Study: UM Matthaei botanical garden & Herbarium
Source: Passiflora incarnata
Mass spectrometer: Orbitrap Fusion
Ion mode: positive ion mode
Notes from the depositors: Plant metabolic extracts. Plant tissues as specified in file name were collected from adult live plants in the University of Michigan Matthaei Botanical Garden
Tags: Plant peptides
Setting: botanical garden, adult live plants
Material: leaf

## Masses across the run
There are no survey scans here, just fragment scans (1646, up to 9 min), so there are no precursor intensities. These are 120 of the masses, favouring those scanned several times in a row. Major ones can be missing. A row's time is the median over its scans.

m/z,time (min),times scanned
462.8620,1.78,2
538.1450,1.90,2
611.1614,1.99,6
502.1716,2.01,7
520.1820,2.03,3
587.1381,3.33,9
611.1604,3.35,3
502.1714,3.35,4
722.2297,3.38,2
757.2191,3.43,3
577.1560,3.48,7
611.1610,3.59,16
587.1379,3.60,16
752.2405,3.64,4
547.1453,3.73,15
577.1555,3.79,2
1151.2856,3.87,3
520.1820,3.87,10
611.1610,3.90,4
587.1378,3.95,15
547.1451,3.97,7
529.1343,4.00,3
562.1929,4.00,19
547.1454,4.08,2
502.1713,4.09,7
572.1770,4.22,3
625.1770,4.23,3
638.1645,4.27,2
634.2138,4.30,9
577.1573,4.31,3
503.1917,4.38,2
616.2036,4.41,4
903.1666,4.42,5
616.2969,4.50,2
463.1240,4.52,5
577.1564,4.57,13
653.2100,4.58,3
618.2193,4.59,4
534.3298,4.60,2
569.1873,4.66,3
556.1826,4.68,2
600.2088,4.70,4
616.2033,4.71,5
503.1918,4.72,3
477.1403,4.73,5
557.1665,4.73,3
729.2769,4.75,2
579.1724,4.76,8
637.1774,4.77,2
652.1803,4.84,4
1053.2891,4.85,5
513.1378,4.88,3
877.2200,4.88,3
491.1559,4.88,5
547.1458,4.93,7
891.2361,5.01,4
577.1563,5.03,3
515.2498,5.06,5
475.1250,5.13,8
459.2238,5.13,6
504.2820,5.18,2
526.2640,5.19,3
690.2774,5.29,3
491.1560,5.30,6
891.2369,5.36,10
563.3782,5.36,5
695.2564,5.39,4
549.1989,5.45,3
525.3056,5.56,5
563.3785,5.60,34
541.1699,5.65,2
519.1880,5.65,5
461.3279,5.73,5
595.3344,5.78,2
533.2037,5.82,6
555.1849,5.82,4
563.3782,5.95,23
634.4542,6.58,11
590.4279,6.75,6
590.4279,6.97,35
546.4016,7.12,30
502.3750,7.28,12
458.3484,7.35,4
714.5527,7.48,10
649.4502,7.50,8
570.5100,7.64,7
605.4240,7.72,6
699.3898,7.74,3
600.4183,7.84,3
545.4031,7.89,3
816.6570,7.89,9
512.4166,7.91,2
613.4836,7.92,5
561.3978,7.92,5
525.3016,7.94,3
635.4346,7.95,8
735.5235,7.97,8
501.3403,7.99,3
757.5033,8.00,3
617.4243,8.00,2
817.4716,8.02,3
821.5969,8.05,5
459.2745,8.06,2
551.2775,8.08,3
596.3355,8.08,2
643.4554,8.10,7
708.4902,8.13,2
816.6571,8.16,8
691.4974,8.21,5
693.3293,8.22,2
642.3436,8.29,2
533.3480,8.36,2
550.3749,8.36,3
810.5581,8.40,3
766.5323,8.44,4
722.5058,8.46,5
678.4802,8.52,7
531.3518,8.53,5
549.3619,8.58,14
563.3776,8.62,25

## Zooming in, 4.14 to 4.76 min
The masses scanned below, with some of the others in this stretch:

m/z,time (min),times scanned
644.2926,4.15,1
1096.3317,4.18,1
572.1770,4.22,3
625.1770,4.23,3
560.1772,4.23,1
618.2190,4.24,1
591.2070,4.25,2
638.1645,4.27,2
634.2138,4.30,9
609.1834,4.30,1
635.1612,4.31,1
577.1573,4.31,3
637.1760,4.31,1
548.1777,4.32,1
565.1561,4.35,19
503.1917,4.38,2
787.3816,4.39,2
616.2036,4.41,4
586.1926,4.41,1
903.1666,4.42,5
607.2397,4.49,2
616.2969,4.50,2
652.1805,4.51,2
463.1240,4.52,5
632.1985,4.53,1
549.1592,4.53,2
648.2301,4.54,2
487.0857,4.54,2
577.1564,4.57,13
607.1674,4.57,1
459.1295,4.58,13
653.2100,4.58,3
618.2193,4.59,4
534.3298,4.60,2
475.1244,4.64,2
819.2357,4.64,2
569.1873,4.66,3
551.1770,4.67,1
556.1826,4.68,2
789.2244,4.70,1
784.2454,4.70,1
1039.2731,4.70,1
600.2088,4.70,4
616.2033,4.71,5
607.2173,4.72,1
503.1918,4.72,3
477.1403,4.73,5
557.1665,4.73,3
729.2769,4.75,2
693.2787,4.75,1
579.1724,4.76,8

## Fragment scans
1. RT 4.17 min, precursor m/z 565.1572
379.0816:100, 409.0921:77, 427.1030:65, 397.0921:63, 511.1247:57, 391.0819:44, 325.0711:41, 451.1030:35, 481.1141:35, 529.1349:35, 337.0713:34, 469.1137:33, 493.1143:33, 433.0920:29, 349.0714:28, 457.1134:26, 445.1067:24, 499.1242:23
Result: Mass differences fit 2 H2O to 529.1349, 3 H2O to 511.1247. Ion formula C26H29O14+; adduct and structure open.

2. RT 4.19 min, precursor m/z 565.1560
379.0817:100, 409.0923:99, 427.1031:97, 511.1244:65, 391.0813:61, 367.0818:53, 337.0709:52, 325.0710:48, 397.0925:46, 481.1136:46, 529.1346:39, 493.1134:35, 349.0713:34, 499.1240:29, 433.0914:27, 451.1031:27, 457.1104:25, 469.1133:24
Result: Mass differences fit 2 H2O to 529.1346, 3 H2O to 511.1244. Ion formula C26H29O14+; adduct and structure open. Class: Flavonoids.

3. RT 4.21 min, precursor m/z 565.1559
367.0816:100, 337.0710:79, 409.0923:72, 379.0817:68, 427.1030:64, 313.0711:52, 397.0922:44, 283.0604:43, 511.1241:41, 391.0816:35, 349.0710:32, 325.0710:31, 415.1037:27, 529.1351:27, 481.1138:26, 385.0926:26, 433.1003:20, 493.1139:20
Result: Schaftoside, O=c1cc(-c2ccc(O)cc2)oc2c(C3OCC(O)C(O)C3O)c(O)c(C3OC(CO)C(O)C(O)C3O)c(O)c12 or a close isomer (C26H28O14, [M+H]+).
Structure candidates for C26H28O14 [M+H]+, most likely first: Schaftoside, O=c1cc(-c2ccc(O)cc2)oc2c(C3OCC(O)C(O)C3O)c(O)c(C3OC(CO)C(O)C(O)C3O)c(O)c12, p=0.27 | Isoschaftoside, O=c1cc(-c2ccc(O)cc2)oc2c(C3OC(CO)C(O)C(O)C3O)c(O)c(C3OCC(O)C(O)C3O)c(O)c12, p=0.18 | O=c1c(C2OCC(O)C(O)C2O)c(-c2ccc(O)cc2)oc2cc(O)c(C3OC(CO)C(O)C(O)C3O)c(O)c12, p=0.04 | something else, p=0.51

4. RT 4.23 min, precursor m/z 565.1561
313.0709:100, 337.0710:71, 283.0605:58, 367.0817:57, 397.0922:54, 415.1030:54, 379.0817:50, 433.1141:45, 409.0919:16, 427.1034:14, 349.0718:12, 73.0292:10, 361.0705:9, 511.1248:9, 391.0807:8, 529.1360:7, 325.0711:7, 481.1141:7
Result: Peaks explained: 337.0710 C19H13O6+, 313.0709 C17H13O6+, 283.0605 C16H11O5+. Schaftoside, O=c1cc(-c2ccc(O)cc2)oc2c(C3OCC(O)C(O)C3O)c(O)c(C3OC(CO)C(O)C(O)C3O)c(O)c12 or a close isomer (C26H28O14, [M+H]+).
Structure candidates for C26H28O14 [M+H]+, most likely first: Schaftoside, O=c1cc(-c2ccc(O)cc2)oc2c(C3OCC(O)C(O)C3O)c(O)c(C3OC(CO)C(O)C(O)C3O)c(O)c12, p=0.27 | Isoschaftoside, O=c1cc(-c2ccc(O)cc2)oc2c(C3OC(CO)C(O)C(O)C3O)c(O)c(C3OCC(O)C(O)C3O)c(O)c12, p=0.18 | O=c1c(C2OCC(O)C(O)C2O)c(-c2ccc(O)cc2)oc2cc(O)c(C3OC(CO)C(O)C(O)C3O)c(O)c12, p=0.04 | something else, p=0.51

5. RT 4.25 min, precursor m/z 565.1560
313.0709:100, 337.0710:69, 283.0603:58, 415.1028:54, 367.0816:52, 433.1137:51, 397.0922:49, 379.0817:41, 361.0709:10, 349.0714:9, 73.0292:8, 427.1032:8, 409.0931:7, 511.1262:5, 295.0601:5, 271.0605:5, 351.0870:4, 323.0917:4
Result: Ion C26H29O14+, likely [M+H]+ of C26H28O14; structure open.
Structure candidates for C26H28O14 [M+H]+, most likely first: O=c1cc(-c2ccc(O)cc2)oc2c(C3OC(CO)C(O)C(O)C3OC3OCC(O)C(O)C3O)c(O)cc(O)c12, p=0.34 | Isovitexin 2''-O-arabinoside, O=c1cc(-c2ccc(O)cc2)oc2cc(O)c(C3OC(CO)C(O)C(O)C3OC3OCC(O)C(O)C3O)c(O)c12, p=0.13 | something else, p=0.53

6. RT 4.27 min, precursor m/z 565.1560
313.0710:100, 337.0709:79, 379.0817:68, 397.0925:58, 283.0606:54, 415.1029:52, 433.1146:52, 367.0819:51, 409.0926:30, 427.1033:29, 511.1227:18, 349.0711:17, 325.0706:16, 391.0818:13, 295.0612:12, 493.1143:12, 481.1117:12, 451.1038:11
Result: Schaftoside, O=c1cc(-c2ccc(O)cc2)oc2c(C3OCC(O)C(O)C3O)c(O)c(C3OC(CO)C(O)C(O)C3O)c(O)c12 or a close isomer (C26H28O14, [M+H]+).
Structure candidates for C26H28O14 [M+H]+, most likely first: Schaftoside, O=c1cc(-c2ccc(O)cc2)oc2c(C3OCC(O)C(O)C3O)c(O)c(C3OC(CO)C(O)C(O)C3O)c(O)c12, p=0.27 | Isoschaftoside, O=c1cc(-c2ccc(O)cc2)oc2c(C3OC(CO)C(O)C(O)C3O)c(O)c(C3OCC(O)C(O)C3O)c(O)c12, p=0.18 | O=c1c(C2OCC(O)C(O)C2O)c(-c2ccc(O)cc2)oc2cc(O)c(C3OC(CO)C(O)C(O)C3O)c(O)c12, p=0.04 | something else, p=0.51

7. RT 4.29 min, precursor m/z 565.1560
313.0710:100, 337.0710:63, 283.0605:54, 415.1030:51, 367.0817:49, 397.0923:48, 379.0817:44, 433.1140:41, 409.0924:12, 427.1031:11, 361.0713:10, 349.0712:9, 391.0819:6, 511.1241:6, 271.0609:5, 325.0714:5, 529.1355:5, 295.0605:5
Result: Fragments: 337.0710 C19H13O6+, 313.0710 C17H13O6+. Ion C26H29O14+, likely [M+H]+ of C26H28O14; structure open.
Structure candidates for C26H28O14 [M+H]+, most likely first: O=c1cc(-c2ccc(O)cc2)oc2c(C3OC(CO)C(O)C(O)C3OC3OCC(O)C(O)C3O)c(O)cc(O)c12, p=0.34 | Isovitexin 2''-O-arabinoside, O=c1cc(-c2ccc(O)cc2)oc2cc(O)c(C3OC(CO)C(O)C(O)C3OC3OCC(O)C(O)C3O)c(O)c12, p=0.13 | something else, p=0.53

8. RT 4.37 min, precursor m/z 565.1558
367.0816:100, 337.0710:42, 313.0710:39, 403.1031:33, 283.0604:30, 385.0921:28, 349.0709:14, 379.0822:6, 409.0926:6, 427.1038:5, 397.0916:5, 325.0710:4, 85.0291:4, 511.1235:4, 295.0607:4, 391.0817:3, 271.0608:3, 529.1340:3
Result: Mass differences fit C6H10O5 to 403.1031, C6H12O6 to 385.0921. [M+H]+ of C26H28O14; a weak lead is O=c1cc(-c2ccc(O)cc2)oc2cc(OC3OC(CO)C(O)C(O)C3O)c(C3OCC(O)C(O)C3O)c(O)c12 or something close to it.

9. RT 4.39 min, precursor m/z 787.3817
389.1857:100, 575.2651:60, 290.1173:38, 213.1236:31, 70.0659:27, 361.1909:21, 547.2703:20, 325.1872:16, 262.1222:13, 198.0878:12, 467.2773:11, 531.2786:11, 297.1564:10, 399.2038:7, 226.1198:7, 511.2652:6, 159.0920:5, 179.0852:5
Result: Tentative composition C37H55N8O9S+.

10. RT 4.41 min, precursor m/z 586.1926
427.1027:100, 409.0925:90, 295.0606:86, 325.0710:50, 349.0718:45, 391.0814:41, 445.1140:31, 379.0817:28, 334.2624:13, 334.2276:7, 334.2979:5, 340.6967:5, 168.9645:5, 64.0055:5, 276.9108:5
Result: Tentative composition C29H32NO12+. Another ion of the same compound would help confirm this.

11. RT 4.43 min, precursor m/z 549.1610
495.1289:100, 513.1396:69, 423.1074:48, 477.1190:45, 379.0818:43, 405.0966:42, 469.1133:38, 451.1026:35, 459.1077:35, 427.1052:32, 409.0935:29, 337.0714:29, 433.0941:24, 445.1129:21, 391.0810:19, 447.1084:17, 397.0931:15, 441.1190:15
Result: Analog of Isoviolanthin (CC1OC(c2c(O)c(C3OC(CO)C(O)C(O)C3O)c3oc(-c4ccc(O)cc4)cc(=O)c3c2O)C(O)C(O)C1O); mass difference -30.0106, -CH2O. So [M+H]+ of C26H28O13. Treat the relationship as a lead only.

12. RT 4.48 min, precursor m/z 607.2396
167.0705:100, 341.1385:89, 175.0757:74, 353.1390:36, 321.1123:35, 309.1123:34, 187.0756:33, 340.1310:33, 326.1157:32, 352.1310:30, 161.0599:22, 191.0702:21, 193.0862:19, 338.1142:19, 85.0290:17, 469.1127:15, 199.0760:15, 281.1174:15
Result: [M+H]+ of C30H38O13; a weak lead is Woorenoside II, COc1cc(C2Oc3c(OC)cc(C=CCOC4OC(CO)C(O)C(O)C4O)cc3C2COC(C)=O)cc(OC)c1OC or something close to it.

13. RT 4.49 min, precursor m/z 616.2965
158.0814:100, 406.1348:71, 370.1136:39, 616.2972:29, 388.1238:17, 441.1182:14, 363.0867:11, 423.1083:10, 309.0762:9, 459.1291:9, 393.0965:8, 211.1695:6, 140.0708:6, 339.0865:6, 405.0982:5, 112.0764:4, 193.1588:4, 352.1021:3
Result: Assigned ions: 406.1348 C16H24NO11+, 388.1238 C16H22NO10+, 370.1136 C16H20NO9+, 309.0762 C18H13O5+, 211.1695 C13H23O2+, 158.0814 C7H12NO3+. Tentative composition C29H46NO13+.

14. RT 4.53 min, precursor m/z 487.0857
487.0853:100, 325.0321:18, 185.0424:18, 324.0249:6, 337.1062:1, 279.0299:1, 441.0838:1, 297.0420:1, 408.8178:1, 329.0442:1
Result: Mass differences fit C6H10O5 to 325.0321. Fragments: 325.0321 C15H10NaO7+, 185.0424 C6H10NaO5+. [M+Na]+ of C21H20O12; a weak lead is Hyperoside, O=c1c(OC2OC(CO)C(O)C(O)C2O)c(-c2ccc(O)c(O)c2)oc2cc(O)cc(O)c12 or something close to it. Class: Flavonoids.

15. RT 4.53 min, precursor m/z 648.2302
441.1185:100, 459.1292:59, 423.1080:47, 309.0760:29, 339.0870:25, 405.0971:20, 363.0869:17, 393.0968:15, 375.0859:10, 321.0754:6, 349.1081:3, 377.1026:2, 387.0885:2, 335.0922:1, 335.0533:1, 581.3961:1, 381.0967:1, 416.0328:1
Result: Tentative composition C31H38NO14+.

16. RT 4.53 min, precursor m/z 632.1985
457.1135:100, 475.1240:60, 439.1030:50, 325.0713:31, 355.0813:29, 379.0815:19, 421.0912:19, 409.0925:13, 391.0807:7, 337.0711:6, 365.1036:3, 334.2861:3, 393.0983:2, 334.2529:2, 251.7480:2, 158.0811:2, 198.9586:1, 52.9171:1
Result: Ion C30H34NO14+, likely [M+NH4]+ of C30H30O14; structure open. A better scan would help confirm this.
Structure candidates for C30H30O14 [M+NH4]+, most likely first: O=C1CC(c2ccc(OC3OC(CO)C(O)C(O)C3O)c(O)c2)c2c(O)cc3c(c2O1)CC(O)C(c1ccc(O)c(O)c1)O3, p=0.05 | Cinchonain Id 7-glucoside, O=C1CC(c2ccc(O)c(O)c2)c2c(OC3OC(CO)C(O)C(O)C3O)cc3c(c2O1)CC(O)C(c1ccc(O)c(O)c1)O3, p=0.05 | something else, p=0.90

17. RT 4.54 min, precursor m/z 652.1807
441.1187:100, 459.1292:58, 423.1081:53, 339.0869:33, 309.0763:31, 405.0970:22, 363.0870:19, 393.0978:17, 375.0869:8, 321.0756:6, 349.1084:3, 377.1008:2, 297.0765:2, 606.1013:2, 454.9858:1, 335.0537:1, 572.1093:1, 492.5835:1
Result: Candidate ion formulas, none certain: C36H30NO11+ 0.49.

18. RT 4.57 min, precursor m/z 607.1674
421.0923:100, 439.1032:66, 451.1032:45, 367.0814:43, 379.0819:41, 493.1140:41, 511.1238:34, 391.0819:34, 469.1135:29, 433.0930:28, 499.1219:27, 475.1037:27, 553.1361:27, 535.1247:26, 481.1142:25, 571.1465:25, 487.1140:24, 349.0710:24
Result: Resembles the [M+H]+ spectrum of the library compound (O=c1cc(-c2ccc(O)cc2)oc2c(C3OC(CO)C(O)C(O)C3O)c(O)c(C3OC(CO)C(O)C3O)c(O)c12, m/z 565.1552); the precursor differs by +C2H2O. Likely C28H30O15, observed as [M+H]+. The link is tentative.

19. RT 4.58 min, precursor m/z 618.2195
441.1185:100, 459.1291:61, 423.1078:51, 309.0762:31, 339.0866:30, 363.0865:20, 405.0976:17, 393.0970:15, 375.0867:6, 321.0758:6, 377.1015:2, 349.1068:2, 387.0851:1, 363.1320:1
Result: Ion formula C30H36NO13+; adduct and structure open.

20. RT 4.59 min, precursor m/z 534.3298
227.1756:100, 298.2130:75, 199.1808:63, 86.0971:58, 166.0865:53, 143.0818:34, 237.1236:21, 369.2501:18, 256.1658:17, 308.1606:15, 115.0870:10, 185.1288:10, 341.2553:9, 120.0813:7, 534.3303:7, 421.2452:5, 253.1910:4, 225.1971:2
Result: Ion C27H44N5O6+, likely [M+H]+ of C27H43N5O6; structure open.
Structure candidates for C27H43N5O6 [M+H]+, most likely first: CC(C)CC(N)C(=O)NC(CC(C)C)C(=O)NC(C)C(=O)NC(C)C(=O)NC(Cc1ccccc1)C(=O)O (in silico), p=0.08 | CCC(C)C(N)C(=O)NC(CC(C)C)C(=O)NC(C)C(=O)NC(C)C(=O)NC(Cc1ccccc1)C(=O)O (in silico), p=0.03 | something else, p=0.89

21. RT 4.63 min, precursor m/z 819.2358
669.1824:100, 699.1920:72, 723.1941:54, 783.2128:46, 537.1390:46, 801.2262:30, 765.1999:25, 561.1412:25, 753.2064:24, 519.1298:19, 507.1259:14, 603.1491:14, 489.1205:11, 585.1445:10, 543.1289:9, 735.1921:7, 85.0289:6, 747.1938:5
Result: Mass differences fit H2O to 801.2262, 2 H2O to 783.2128. Small ions: 85.0289 C4H5O2+.

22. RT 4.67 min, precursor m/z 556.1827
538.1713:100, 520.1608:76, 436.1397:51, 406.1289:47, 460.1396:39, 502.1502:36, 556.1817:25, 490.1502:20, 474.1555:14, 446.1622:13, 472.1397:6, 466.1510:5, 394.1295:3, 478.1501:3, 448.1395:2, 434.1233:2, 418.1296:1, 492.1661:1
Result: Mass differences fit H2O to 538.1713, 2 H2O to 520.1608, 3 H2O to 502.1502. Candidate ion formulas, none certain: C28H30NO11+ 0.77. The first would be C28H29NO11 as [M+H]+. If C28H30NO11+: fragment formulas: 538.1713 C28H28NO10+, 520.1608 C28H26NO9+, 436.1397 C24H22NO7+, 406.1289 C23H20NO6+.

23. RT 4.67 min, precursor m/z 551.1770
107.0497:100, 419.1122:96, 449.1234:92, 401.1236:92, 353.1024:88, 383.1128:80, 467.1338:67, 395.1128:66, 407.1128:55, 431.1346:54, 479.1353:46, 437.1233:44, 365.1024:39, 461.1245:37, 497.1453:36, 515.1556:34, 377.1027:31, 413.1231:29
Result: Mass differences fit 2 H2O to 515.1556, 3 H2O to 497.1453. Ion C26H31O13+, likely [M+H]+ of C26H30O13; structure open.

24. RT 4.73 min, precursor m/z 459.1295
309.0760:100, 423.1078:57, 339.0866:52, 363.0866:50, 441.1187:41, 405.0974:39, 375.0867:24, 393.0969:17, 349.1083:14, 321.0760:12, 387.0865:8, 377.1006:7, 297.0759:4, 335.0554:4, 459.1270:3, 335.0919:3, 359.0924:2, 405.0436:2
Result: Ion C23H23O10+, likely [M+H]+ of C23H22O10; structure open.

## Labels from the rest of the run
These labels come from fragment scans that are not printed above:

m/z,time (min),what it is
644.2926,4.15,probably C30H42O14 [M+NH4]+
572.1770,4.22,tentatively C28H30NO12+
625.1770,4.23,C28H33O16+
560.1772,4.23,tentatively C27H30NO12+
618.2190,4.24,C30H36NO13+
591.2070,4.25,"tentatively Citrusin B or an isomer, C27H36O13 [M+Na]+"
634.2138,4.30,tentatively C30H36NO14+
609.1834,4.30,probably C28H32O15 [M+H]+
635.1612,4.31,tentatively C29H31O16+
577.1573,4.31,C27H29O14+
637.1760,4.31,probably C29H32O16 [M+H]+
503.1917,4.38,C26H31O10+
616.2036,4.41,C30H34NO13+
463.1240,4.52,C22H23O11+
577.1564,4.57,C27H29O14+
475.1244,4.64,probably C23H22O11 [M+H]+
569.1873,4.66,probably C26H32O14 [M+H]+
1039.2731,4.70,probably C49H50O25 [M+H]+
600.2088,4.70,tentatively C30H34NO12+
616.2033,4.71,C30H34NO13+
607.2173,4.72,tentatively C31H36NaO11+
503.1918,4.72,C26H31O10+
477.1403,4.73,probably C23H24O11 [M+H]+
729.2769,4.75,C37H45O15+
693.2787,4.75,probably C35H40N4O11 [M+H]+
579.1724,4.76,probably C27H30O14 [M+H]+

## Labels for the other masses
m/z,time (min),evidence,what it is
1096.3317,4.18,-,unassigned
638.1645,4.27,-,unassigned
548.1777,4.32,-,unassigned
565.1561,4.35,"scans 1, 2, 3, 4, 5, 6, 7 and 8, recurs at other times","Schaftoside or an isomer, C26H28O14 [M+H]+ (perhaps background, or a peak's tail)"
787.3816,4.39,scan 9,tentatively C37H55N8O9S+
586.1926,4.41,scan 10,tentatively C29H32NO12+
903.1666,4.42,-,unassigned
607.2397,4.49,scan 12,"tentatively Woorenoside II or an isomer, C30H38O13 [M+H]+"
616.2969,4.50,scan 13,tentatively C29H46NO13+
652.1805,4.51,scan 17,unassigned
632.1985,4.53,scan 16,probably C30H30O14 [M+NH4]+
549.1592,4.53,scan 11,probably C26H28O13 [M+H]+
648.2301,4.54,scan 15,tentatively C31H38NO14+
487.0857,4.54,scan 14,"tentatively Hyperoside or an isomer, C21H20O12 [M+Na]+"
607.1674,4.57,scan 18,probably C28H30O15 [M+H]+
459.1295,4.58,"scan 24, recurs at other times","probably C23H22O10 [M+H]+ (perhaps background, or a peak's tail)"
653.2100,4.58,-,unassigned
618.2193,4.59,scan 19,C30H36NO13+
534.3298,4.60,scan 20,probably C27H43N5O6 [M+H]+
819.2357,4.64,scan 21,unassigned
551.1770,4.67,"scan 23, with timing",probably [M+H-H2O]+ of the molecule that gives 569.1873 (C26H32O14)
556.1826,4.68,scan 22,unassigned
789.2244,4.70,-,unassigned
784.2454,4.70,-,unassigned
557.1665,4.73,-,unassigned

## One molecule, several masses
- At 4.66 min, 2 masses probably come from one molecule, C26H32O14: 569.1873 [M+H]+ and 551.1770 [M+H-H2O]+.